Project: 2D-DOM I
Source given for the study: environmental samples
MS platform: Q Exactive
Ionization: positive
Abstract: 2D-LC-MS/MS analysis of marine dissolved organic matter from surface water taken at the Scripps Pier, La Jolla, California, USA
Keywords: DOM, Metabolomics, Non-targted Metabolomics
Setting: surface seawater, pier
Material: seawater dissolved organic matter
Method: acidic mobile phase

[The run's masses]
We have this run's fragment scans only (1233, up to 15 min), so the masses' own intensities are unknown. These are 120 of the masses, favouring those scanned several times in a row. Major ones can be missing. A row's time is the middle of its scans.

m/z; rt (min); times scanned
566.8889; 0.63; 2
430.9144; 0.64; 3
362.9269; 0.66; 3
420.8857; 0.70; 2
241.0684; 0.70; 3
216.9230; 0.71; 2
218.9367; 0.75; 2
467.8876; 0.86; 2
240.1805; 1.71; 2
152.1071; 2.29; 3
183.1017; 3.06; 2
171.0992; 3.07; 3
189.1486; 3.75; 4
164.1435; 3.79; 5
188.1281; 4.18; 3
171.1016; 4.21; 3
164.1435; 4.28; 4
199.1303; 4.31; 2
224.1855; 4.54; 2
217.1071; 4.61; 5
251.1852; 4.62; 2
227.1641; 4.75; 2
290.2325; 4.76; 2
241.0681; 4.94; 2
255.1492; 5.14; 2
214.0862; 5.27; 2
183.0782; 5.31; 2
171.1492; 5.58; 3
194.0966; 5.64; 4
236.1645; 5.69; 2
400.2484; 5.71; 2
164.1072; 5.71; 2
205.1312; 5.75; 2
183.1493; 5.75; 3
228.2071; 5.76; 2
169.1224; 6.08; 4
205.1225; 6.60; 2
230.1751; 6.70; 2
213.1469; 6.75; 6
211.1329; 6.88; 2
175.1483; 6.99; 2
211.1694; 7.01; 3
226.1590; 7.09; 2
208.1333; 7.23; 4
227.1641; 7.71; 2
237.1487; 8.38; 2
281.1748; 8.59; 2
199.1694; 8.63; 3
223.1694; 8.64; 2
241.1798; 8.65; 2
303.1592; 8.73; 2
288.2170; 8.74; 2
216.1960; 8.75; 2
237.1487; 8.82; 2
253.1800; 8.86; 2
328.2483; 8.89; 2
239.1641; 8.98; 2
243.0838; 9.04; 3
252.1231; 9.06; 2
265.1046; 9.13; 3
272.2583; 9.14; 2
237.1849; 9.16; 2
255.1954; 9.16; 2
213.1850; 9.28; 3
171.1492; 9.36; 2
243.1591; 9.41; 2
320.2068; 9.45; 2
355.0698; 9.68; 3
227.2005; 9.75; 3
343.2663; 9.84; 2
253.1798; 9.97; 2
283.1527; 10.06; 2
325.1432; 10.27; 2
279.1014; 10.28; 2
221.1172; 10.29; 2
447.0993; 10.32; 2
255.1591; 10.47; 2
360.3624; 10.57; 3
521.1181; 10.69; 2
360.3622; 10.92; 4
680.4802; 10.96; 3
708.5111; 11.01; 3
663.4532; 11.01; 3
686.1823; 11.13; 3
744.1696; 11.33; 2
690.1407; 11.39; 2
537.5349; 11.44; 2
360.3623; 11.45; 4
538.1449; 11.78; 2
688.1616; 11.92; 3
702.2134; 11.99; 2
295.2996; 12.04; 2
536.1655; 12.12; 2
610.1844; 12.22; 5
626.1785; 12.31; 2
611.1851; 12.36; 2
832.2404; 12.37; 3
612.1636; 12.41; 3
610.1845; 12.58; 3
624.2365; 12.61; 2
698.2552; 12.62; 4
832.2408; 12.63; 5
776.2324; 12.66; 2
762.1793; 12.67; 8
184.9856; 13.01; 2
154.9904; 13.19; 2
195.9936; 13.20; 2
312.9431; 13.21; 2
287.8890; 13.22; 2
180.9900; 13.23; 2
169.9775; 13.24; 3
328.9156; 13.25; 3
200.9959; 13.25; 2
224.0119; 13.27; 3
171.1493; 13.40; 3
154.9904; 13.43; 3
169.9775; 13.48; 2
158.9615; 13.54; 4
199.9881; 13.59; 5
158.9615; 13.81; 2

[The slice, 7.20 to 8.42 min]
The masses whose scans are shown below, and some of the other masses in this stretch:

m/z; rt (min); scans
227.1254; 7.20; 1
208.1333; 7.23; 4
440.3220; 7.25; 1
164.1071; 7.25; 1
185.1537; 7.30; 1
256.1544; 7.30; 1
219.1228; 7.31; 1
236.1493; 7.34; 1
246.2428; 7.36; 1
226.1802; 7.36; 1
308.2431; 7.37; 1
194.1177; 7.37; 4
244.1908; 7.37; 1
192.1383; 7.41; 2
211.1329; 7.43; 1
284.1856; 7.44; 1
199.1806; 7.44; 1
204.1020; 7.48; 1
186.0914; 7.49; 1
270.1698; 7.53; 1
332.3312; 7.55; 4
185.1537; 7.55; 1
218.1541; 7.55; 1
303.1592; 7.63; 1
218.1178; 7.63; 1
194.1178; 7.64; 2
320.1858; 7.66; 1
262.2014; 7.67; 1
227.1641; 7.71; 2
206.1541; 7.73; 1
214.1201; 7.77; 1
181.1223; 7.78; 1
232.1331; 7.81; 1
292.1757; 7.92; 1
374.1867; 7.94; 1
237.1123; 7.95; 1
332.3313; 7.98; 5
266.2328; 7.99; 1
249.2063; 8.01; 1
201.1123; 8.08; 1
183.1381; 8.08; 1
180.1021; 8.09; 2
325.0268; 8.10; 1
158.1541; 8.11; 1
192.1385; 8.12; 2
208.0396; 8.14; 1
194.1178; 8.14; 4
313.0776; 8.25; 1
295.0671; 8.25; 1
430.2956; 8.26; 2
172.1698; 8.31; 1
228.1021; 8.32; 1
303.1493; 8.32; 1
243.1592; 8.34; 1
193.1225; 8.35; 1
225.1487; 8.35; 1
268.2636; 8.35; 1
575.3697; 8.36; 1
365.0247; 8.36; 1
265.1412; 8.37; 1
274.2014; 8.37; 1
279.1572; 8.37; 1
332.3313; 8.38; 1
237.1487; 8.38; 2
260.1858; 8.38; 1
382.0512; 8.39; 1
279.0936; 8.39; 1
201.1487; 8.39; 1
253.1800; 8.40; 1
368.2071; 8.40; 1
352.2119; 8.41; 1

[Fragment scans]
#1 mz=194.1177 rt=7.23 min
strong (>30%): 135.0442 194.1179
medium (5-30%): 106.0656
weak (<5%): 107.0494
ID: The ion is C11H16NO2+. Confidence 0.99.
Chance of each structure for C11H16NO2 [M]+:
- (4-carboxyphenyl)methyl-trimethylazanium, C[N+](C)(C)Cc1ccc(C(=O)O)cc1: 0.15
- C[N+](C)(C)CC(=O)c1ccc(O)cc1 (in silico): 0.07
- not listed: 0.78
Peak assignments:
- 106.0656: C7H8N+ (C4H8O2 lost)
- 107.0494: C7H7O+ (C4H9NO lost)
- 135.0442: C8H7O2+ (C3H9N lost)
- 194.1179: precursor

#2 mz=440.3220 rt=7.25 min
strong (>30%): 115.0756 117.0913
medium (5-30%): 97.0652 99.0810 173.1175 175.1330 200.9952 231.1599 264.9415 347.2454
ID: C21H46NO8+; most likely C21H42O8 as [M+NH4]+. No structure assigned. Confidence 0.97. Class: Organooxygen compounds.
Chance of each structure for C21H42O8 [M+NH4]+:
- CC(O)COC(C)COC(C)COC(C)COC(C)COC(C)COCC1CO1 (in silico): 0.13
- not listed: 0.87
Peak assignments:
- 97.0652: C6H9O+
- 99.0810: C6H11O+
- 115.0756: C6H11O2+
- 117.0913: C6H13O2+
- 173.1175: C9H17O3+
- 175.1330: C9H19O3+
- 231.1599: C12H23O4+

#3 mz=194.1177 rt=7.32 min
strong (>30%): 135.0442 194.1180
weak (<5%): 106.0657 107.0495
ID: The ion is C11H16NO2+. Confidence 1.00.
Peak assignments:
- 106.0657: C7H8N+ (C4H8O2 lost)
- 107.0495: C7H7O+ (C4H9NO lost)
- 135.0442: C8H7O2+ (C3H9N lost)
- 194.1180: precursor

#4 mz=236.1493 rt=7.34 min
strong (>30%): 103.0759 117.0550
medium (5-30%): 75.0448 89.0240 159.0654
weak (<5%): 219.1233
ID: The ion is C10H22NO5+. Confidence 0.99.
Peak assignments:
- 75.0448: C3H7O2+
- 89.0240: C3H5O3+
- 103.0759: C5H11O2+
- 117.0550: C5H9O3+
- 159.0654: C7H11O4+

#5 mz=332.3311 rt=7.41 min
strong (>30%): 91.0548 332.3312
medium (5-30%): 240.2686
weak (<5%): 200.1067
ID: The ion is C23H42N+. Confidence 1.00. Class: Benzene and substituted derivatives.
Peak assignments:
- 91.0548: C7H7+
- 240.2686: C16H34N+ (C7H8 lost)
- 332.3312: precursor

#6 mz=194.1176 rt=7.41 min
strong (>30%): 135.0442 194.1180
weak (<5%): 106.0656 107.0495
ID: The ion is C11H16NO2+. Confidence 0.99.
Peak assignments:
- 106.0656: C7H8N+ (C4H8O2 lost)
- 107.0495: C7H7O+ (C4H9NO lost)
- 135.0442: C8H7O2+ (C3H9N lost)
- 194.1180: precursor

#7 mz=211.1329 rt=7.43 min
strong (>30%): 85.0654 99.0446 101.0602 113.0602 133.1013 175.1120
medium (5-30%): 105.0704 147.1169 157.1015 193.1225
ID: The ion is C12H19O3+. Confidence 1.00.
Peak assignments:
- 85.0654: C5H9O+
- 99.0446: C5H7O2+
- 101.0602: C5H9O2+
- 105.0704: C8H9+
- 113.0602: C6H9O2+ (C6H10O lost)
- 133.1013: C10H13+ (C2H6O3 lost)
- 147.1169: C11H15+ (CH2O2 + H2O lost)
- 157.1015: C12H13+ (3 H2O lost)
- 175.1120: C12H15O+ (2 H2O lost)
- 193.1225: C12H17O2+ (H2O lost)

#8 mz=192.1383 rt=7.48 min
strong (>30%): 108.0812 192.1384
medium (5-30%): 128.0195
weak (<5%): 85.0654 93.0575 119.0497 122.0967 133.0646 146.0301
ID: C12H18NO+; most likely C12H17NO as [M+H]+. No structure assigned. Confidence 0.99. Class: Benzene and substituted derivatives.
Chance of each structure for C12H17NO [M+H]+:
- N-(4-methylphenyl)pentanamide, CCCCC(=O)Nc1ccc(C)cc1: 0.22
- 3-methyl-N-(4-methylphenyl)butanamide, Cc1ccc(NC(=O)CC(C)C)cc1: 0.15
- not listed: 0.63
Peak assignments:
- 108.0812: C7H10N+ (C5H8O lost)
- 119.0497: C8H7O+ (C4H11N lost)
- 122.0967: C8H12N+ (C4H6O lost)
- 133.0646: C9H9O+ (C3H9N lost)
- 192.1384: precursor

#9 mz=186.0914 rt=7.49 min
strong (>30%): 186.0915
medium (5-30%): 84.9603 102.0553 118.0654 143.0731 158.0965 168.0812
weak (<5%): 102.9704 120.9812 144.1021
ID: C12H12NO+; most likely C12H11NO as [M+H]+. No structure assigned.

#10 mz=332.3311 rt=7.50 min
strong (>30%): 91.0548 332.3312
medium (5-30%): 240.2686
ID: The ion is C23H42N+. Confidence 1.00. Class: Benzene and substituted derivatives.
Peak assignments:
- 91.0548: C7H7+
- 240.2686: C16H34N+ (C7H8 lost)
- 332.3312: precursor

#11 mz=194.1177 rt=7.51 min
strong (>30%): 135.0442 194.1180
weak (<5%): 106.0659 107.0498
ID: The ion is C11H16NO2+. Confidence 0.99.
Peak assignments:
- 106.0659: C7H8N+ (C4H8O2 lost)
- 107.0498: C7H7O+ (C4H9NO lost)
- 135.0442: C8H7O2+ (C3H9N lost)
- 194.1180: precursor

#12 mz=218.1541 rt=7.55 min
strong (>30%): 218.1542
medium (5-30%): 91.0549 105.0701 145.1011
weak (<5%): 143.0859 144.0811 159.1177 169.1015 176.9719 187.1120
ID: C14H20NO+; most likely C14H19NO as [M+H]+. No structure assigned. Confidence 0.72.
Peak assignments:
- 91.0549: C7H7+
- 105.0701: C8H9+
- 143.0859: C11H11+ (C3H9NO lost)
- 144.0811: C10H10N+ (C4H10O lost)
- 145.1011: C11H13+ (C3H7NO lost)
- 159.1177: C12H15+ (C2H5NO lost)
- 169.1015: C13H13+
- 187.1120: C13H15O+ (CH5N lost)
- 218.1542: precursor

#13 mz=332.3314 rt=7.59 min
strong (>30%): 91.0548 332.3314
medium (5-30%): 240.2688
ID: The ion is C23H42N+. Confidence 1.00. Class: Benzene and substituted derivatives.
Peak assignments:
- 91.0548: C7H7+
- 240.2688: C16H34N+ (C7H8 lost)
- 332.3314: precursor

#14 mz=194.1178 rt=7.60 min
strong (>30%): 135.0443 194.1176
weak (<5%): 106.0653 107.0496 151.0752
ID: The ion is C11H16NO2+. Confidence 0.99.
Peak assignments:
- 107.0496: C7H7O+ (C4H9NO lost)
- 135.0443: C8H7O2+ (C3H9N lost)
- 194.1176: precursor

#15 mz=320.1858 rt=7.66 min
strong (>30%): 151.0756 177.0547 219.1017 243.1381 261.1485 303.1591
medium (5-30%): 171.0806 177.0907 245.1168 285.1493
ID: C18H26NO4+; most likely C18H22O4 as [M+NH4]+. No structure assigned. Confidence 0.97.
Peak assignments:
- 151.0756: C9H11O2+
- 171.0806: C12H11O+
- 177.0547: C10H9O3+
- 177.0907: C11H13O2+
- 219.1017: C13H15O3+
- 243.1381: C16H19O2+ (C2H7NO2 lost)
- 245.1168: C15H17O3+ (C3H9NO lost)
- 261.1485: C16H21O3+ (C2H5NO lost)
- 285.1493: C18H21O3+ (H2O + NH3 lost)
- 303.1591: C18H23O4+ (NH3 lost)

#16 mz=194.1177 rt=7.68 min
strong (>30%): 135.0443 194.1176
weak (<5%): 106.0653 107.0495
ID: The ion is C11H16NO2+. Confidence 0.99.
Peak assignments:
- 107.0495: C7H7O+ (C4H9NO lost)
- 135.0443: C8H7O2+ (C3H9N lost)
- 194.1176: precursor

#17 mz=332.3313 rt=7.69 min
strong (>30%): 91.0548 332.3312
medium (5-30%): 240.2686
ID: The ion is C23H42N+. Confidence 1.00. Class: Benzene and substituted derivatives.
Peak assignments:
- 91.0548: C7H7+
- 240.2686: C16H34N+ (C7H8 lost)
- 332.3312: precursor

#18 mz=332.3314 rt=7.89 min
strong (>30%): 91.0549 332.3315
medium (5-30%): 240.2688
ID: Benzyl-dimethyl-tetradecylammonium, CCCCCCCCCCCCCC[N+](C)(C)Cc1ccccc1 or a close isomer (C23H42N, [M]+). Confidence 0.97. Class: Benzene and substituted derivatives.
Chance of each structure for C23H42N [M]+:
- Benzyl-dimethyl-tetradecylammonium, CCCCCCCCCCCCCC[N+](C)(C)Cc1ccccc1: 0.48
- not listed: 0.52
Peak assignments:
- 91.0549: C7H7+
- 240.2688: C16H34N+ (C7H8 lost)
- 332.3315: precursor

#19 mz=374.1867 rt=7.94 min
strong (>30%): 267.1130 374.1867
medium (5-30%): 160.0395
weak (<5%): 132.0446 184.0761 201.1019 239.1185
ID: C23H24N3O2+; most likely C23H23N3O2 as [M+H]+. No structure assigned. Confidence 0.90.
Peak assignments:
- 160.0395: C9H6NO2+
- 184.0761: C12H10NO+
- 201.1019: C12H13N2O+
- 239.1185: C15H15N2O+
- 267.1130: C16H15N2O2+
- 374.1867: precursor

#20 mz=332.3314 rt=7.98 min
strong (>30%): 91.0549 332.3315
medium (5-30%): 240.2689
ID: Benzyl-dimethyl-tetradecylammonium, CCCCCCCCCCCCCC[N+](C)(C)Cc1ccccc1 or a close isomer (C23H42N, [M]+). Confidence 0.97. Class: Benzene and substituted derivatives.
Chance of each structure for C23H42N [M]+:
- Benzyl-dimethyl-tetradecylammonium, CCCCCCCCCCCCCC[N+](C)(C)Cc1ccccc1: 0.48
- not listed: 0.52
Peak assignments:
- 91.0549: C7H7+
- 240.2689: C16H34N+ (C7H8 lost)
- 332.3315: precursor

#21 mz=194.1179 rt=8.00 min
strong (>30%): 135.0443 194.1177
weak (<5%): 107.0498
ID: The ion is C11H16NO2+. Confidence 0.99.
Peak assignments:
- 107.0498: C7H7O+ (C4H9NO lost)
- 135.0443: C8H7O2+ (C3H9N lost)
- 194.1177: precursor

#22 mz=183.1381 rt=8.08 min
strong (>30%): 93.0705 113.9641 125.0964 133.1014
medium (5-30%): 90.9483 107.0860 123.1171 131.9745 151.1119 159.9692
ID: The ion is C11H19O2+. Confidence 1.00.
Peak assignments:
- 93.0705: C7H9+ (C4H10O2 lost)
- 107.0860: C8H11+ (C3H8O2 lost)
- 123.1171: C9H15+ (C2H4O2 lost)
- 125.0964: C8H13O+ (C3H6O lost)
- 133.1014: C10H13+
- 151.1119: C10H15O+ (CH4O lost)

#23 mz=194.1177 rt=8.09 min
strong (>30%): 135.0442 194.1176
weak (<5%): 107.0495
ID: The ion is C11H16NO2+. Confidence 0.99.
Peak assignments:
- 107.0495: C7H7O+ (C4H9NO lost)
- 135.0442: C8H7O2+ (C3H9N lost)
- 194.1176: precursor

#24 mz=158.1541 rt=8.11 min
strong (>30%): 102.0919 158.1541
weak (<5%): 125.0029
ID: C9H20NO+; most likely C9H19NO as [M+H]+. No structure assigned. Confidence 0.92.
Peak assignments:
- 102.0919: C5H12NO+ (C4H8 lost)
- 158.1541: precursor

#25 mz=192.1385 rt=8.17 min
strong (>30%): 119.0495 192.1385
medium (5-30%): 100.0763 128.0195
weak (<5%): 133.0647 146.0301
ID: The ion is C12H18NO+. Confidence 1.00. Class: Benzene and substituted derivatives.
Peak assignments:
- 100.0763: C5H10NO+ (C7H8 lost)
- 119.0495: C8H7O+ (C4H11N lost)
- 133.0647: C9H9O+ (C3H9N lost)
- 192.1385: precursor

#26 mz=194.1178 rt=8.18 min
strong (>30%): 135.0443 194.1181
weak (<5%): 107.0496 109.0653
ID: The ion is C11H16NO2+. Confidence 0.99.
Peak assignments:
- 107.0496: C7H7O+ (C4H9NO lost)
- 109.0653: C7H9O+ (C4H7NO lost)
- 135.0443: C8H7O2+ (C3H9N lost)
- 194.1181: precursor

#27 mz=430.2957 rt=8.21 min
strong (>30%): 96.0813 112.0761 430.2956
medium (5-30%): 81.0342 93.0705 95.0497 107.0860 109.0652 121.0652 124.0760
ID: The ion is C26H40NO4+. Confidence 1.00.
Peak assignments:
- 81.0342: C5H5O+
- 93.0705: C7H9+
- 95.0497: C6H7O+
- 96.0813: C6H10N+
- 107.0860: C8H11+
- 109.0652: C7H9O+
- 112.0761: C6H10NO+
- 121.0652: C8H9O+
- 124.0760: C7H10NO+
- 430.2956: precursor

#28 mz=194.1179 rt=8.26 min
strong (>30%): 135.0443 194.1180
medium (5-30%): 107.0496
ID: The ion is C11H16NO2+. Confidence 0.99.
Peak assignments:
- 107.0496: C7H7O+ (C4H9NO lost)
- 135.0443: C8H7O2+ (C3H9N lost)
- 194.1180: precursor

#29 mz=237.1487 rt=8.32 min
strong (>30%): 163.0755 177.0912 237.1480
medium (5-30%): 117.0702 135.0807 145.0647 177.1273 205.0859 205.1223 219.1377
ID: The ion is C14H21O3+. Confidence 1.00.
Peak assignments:
- 117.0702: C9H9+
- 135.0807: C9H11O+
- 163.0755: C10H11O2+ (C4H10O lost)
- 177.0912: C11H13O2+ (C3H8O lost)
- 177.1273: C12H17O+ (C2H4O2 lost)
- 205.1223: C13H17O2+ (CH4O lost)
- 219.1377: C14H19O2+ (H2O lost)
- 237.1480: precursor

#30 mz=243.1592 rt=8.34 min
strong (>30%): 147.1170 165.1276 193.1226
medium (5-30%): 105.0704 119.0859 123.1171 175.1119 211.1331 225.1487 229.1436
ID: The ion is C13H23O4+. Confidence 1.00.
Peak assignments:
- 105.0704: C8H9+
- 119.0859: C9H11+
- 123.1171: C9H15+
- 147.1170: C11H15+
- 165.1276: C11H17O+ (C2H6O3 lost)
- 175.1119: C12H15O+
- 193.1226: C12H17O2+
- 211.1331: C12H19O3+ (CH4O lost)
- 225.1487: C13H21O3+ (H2O lost)
- 229.1436: C12H21O4+ (CH2 lost)

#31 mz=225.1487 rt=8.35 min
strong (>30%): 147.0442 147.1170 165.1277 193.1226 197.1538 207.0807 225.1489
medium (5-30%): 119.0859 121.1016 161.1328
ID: The ion is C13H21O3+. Confidence 1.00.
Peak assignments:
- 119.0859: C9H11+
- 121.1016: C9H13+
- 147.1170: C11H15+ (C2H6O3 lost)
- 161.1328: C12H17+ (CH2O2 + H2O lost)
- 165.1277: C11H17O+ (C2H4O2 lost)
- 193.1226: C12H17O2+ (CH4O lost)
- 197.1538: C12H21O2+ (CO lost)
- 225.1489: precursor

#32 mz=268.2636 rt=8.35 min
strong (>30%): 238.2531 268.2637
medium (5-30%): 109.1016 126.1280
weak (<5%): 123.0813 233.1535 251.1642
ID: The ion is C17H34NO+. Confidence 1.00.
Peak assignments:
- 109.1016: C8H13+
- 126.1280: C8H16N+
- 238.2531: C16H32N+ (CH2O lost)
- 268.2637: precursor

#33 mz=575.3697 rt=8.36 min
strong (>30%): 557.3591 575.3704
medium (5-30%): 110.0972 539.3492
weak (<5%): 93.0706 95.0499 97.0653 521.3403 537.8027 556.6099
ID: Best ion formula, uncertain: C32H51N2O7+. Confidence 0.63.
Peak assignments:
- 93.0706: C7H9+
- 95.0499: C6H7O+
- 97.0653: C6H9O+
- 110.0972: C7H12N+
- 521.3403: C32H45N2O4+ (3 H2O lost)
- 539.3492: C32H47N2O5+ (2 H2O lost)
- 557.3591: C32H49N2O6+ (H2O lost)
- 575.3704: precursor

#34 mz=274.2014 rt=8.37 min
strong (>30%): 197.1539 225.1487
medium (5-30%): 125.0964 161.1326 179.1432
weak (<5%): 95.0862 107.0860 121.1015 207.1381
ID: The ion is C14H28NO4+. Confidence 1.00.
Peak assignments:
- 107.0860: C8H11+
- 121.1015: C9H13+
- 125.0964: C8H13O+
- 161.1326: C12H17+
- 179.1432: C12H19O+
- 197.1539: C12H21O2+ (C2H7NO2 lost)
- 225.1487: C13H21O3+

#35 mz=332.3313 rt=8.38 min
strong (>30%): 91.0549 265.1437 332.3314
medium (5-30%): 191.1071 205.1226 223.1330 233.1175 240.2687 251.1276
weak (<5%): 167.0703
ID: The ion is C23H42N+.

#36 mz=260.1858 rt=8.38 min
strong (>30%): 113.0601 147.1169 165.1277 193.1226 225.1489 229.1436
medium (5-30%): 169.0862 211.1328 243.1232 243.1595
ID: The ion is C13H26NO4+. Confidence 1.00.
Peak assignments:
- 113.0601: C6H9O2+
- 147.1169: C11H15+
- 165.1277: C11H17O+
- 193.1226: C12H17O2+
- 211.1328: C12H19O3+
- 225.1489: C13H21O3+ (H2O + NH3 lost)
- 229.1436: C12H21O4+ (CH5N lost)
- 243.1595: C13H23O4+ (NH3 lost)

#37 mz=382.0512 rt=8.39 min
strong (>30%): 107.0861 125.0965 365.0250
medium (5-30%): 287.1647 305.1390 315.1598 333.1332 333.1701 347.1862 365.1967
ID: Precursor loses NH3 to 365.0250. Fragments with one fitting formula: 125.0965 C8H13O+, 107.0861 C8H11+. Formula candidates: C17H17ClNO5S+ 0.31; C20H14Cl2N3O+ 0.17. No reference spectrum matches.

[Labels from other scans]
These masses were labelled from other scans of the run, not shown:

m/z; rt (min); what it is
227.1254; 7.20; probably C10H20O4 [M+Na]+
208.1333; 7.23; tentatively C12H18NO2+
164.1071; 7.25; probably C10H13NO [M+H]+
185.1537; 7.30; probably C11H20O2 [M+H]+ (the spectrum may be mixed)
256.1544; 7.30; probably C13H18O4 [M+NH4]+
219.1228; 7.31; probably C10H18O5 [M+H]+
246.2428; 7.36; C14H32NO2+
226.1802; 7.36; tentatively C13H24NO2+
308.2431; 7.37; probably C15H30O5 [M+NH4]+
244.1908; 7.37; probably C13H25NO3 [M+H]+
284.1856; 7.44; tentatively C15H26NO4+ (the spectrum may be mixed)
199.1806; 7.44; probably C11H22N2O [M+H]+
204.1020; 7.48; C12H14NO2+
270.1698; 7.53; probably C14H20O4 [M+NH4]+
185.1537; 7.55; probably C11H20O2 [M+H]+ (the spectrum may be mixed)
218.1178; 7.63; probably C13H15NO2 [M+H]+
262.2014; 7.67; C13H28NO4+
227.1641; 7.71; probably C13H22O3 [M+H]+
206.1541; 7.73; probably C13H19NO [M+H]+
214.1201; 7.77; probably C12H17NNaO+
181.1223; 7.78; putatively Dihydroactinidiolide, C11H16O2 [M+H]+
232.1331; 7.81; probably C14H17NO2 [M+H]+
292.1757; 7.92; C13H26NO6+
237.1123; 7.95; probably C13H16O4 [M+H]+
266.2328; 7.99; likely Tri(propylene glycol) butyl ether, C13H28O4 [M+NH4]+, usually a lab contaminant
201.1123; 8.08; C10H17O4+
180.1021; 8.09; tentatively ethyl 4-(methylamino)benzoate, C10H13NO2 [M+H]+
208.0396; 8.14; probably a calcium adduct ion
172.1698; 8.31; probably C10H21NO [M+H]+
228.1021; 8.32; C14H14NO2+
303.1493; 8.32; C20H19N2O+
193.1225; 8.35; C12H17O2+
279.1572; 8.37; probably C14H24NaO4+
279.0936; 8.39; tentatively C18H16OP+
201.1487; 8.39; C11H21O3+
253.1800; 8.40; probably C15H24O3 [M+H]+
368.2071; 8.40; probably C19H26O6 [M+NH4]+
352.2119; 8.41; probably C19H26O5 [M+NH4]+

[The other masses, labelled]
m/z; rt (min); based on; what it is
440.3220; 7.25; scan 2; probably C21H42O8 [M+NH4]+
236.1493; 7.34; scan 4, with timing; probably [M+NH4]+ of the molecule that gives 219.1228 (C10H18O5)
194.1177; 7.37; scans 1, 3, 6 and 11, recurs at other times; C11H16NO2+ (perhaps background, or a peak's tail)
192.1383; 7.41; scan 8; probably C12H17NO [M+H]+
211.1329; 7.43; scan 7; C12H19O3+
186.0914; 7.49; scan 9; probably C12H11NO [M+H]+
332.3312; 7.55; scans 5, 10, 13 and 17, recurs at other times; C23H42N+ (perhaps background, or a peak's tail)
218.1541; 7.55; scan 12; probably C14H19NO [M+H]+
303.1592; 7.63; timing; probably [M+H]+ of the molecule that gives 320.1858 (C18H22O4)
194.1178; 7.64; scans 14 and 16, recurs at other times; C11H16NO2+ (perhaps background, or a peak's tail)
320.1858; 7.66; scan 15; probably C18H22O4 [M+NH4]+
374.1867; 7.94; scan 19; probably C23H23N3O2 [M+H]+
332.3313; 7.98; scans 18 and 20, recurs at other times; Benzyl-dimethyl-tetradecylammonium or an isomer, C23H42N [M]+, usually a lab contaminant (perhaps background, or a peak's tail)
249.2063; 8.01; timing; probably [M+H]+ of the molecule that gives 266.2328 (likely Tri(propylene glycol) butyl ether), usually a lab contaminant
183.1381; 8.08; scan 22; C11H19O2+
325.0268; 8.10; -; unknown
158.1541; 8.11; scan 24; probably C9H19NO [M+H]+
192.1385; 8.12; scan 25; C12H18NO+
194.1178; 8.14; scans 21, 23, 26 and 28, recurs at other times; C11H16NO2+ (perhaps background, or a peak's tail)
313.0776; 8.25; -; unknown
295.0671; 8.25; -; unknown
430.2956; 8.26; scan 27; C26H40NO4+
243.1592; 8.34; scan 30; C13H23O4+
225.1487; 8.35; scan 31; C13H21O3+
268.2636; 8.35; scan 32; C17H34NO+
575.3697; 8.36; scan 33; tentatively C32H51N2O7+
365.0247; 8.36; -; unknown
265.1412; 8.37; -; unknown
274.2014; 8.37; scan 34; C14H28NO4+
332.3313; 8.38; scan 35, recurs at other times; probably C23H42N+ (perhaps background, or a peak's tail)
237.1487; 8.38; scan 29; C14H21O3+
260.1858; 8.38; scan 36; C13H26NO4+
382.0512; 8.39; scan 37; unknown

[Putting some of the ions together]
- At 7.31 min, 2 masses probably come from one molecule, C10H18O5: 219.1228 [M+H]+ and 236.1493 [M+NH4]+.
- At 7.66 min, 2 masses probably come from one molecule, C18H22O4: 320.1858 [M+NH4]+ and 303.1592 [M+H]+.
- At 7.99 min, 2 masses probably come from one molecule, likely Tri(propylene glycol) butyl ether (C13H28O4), usually a lab contaminant: 266.2328 [M+NH4]+ and 249.2063 [M+H]+.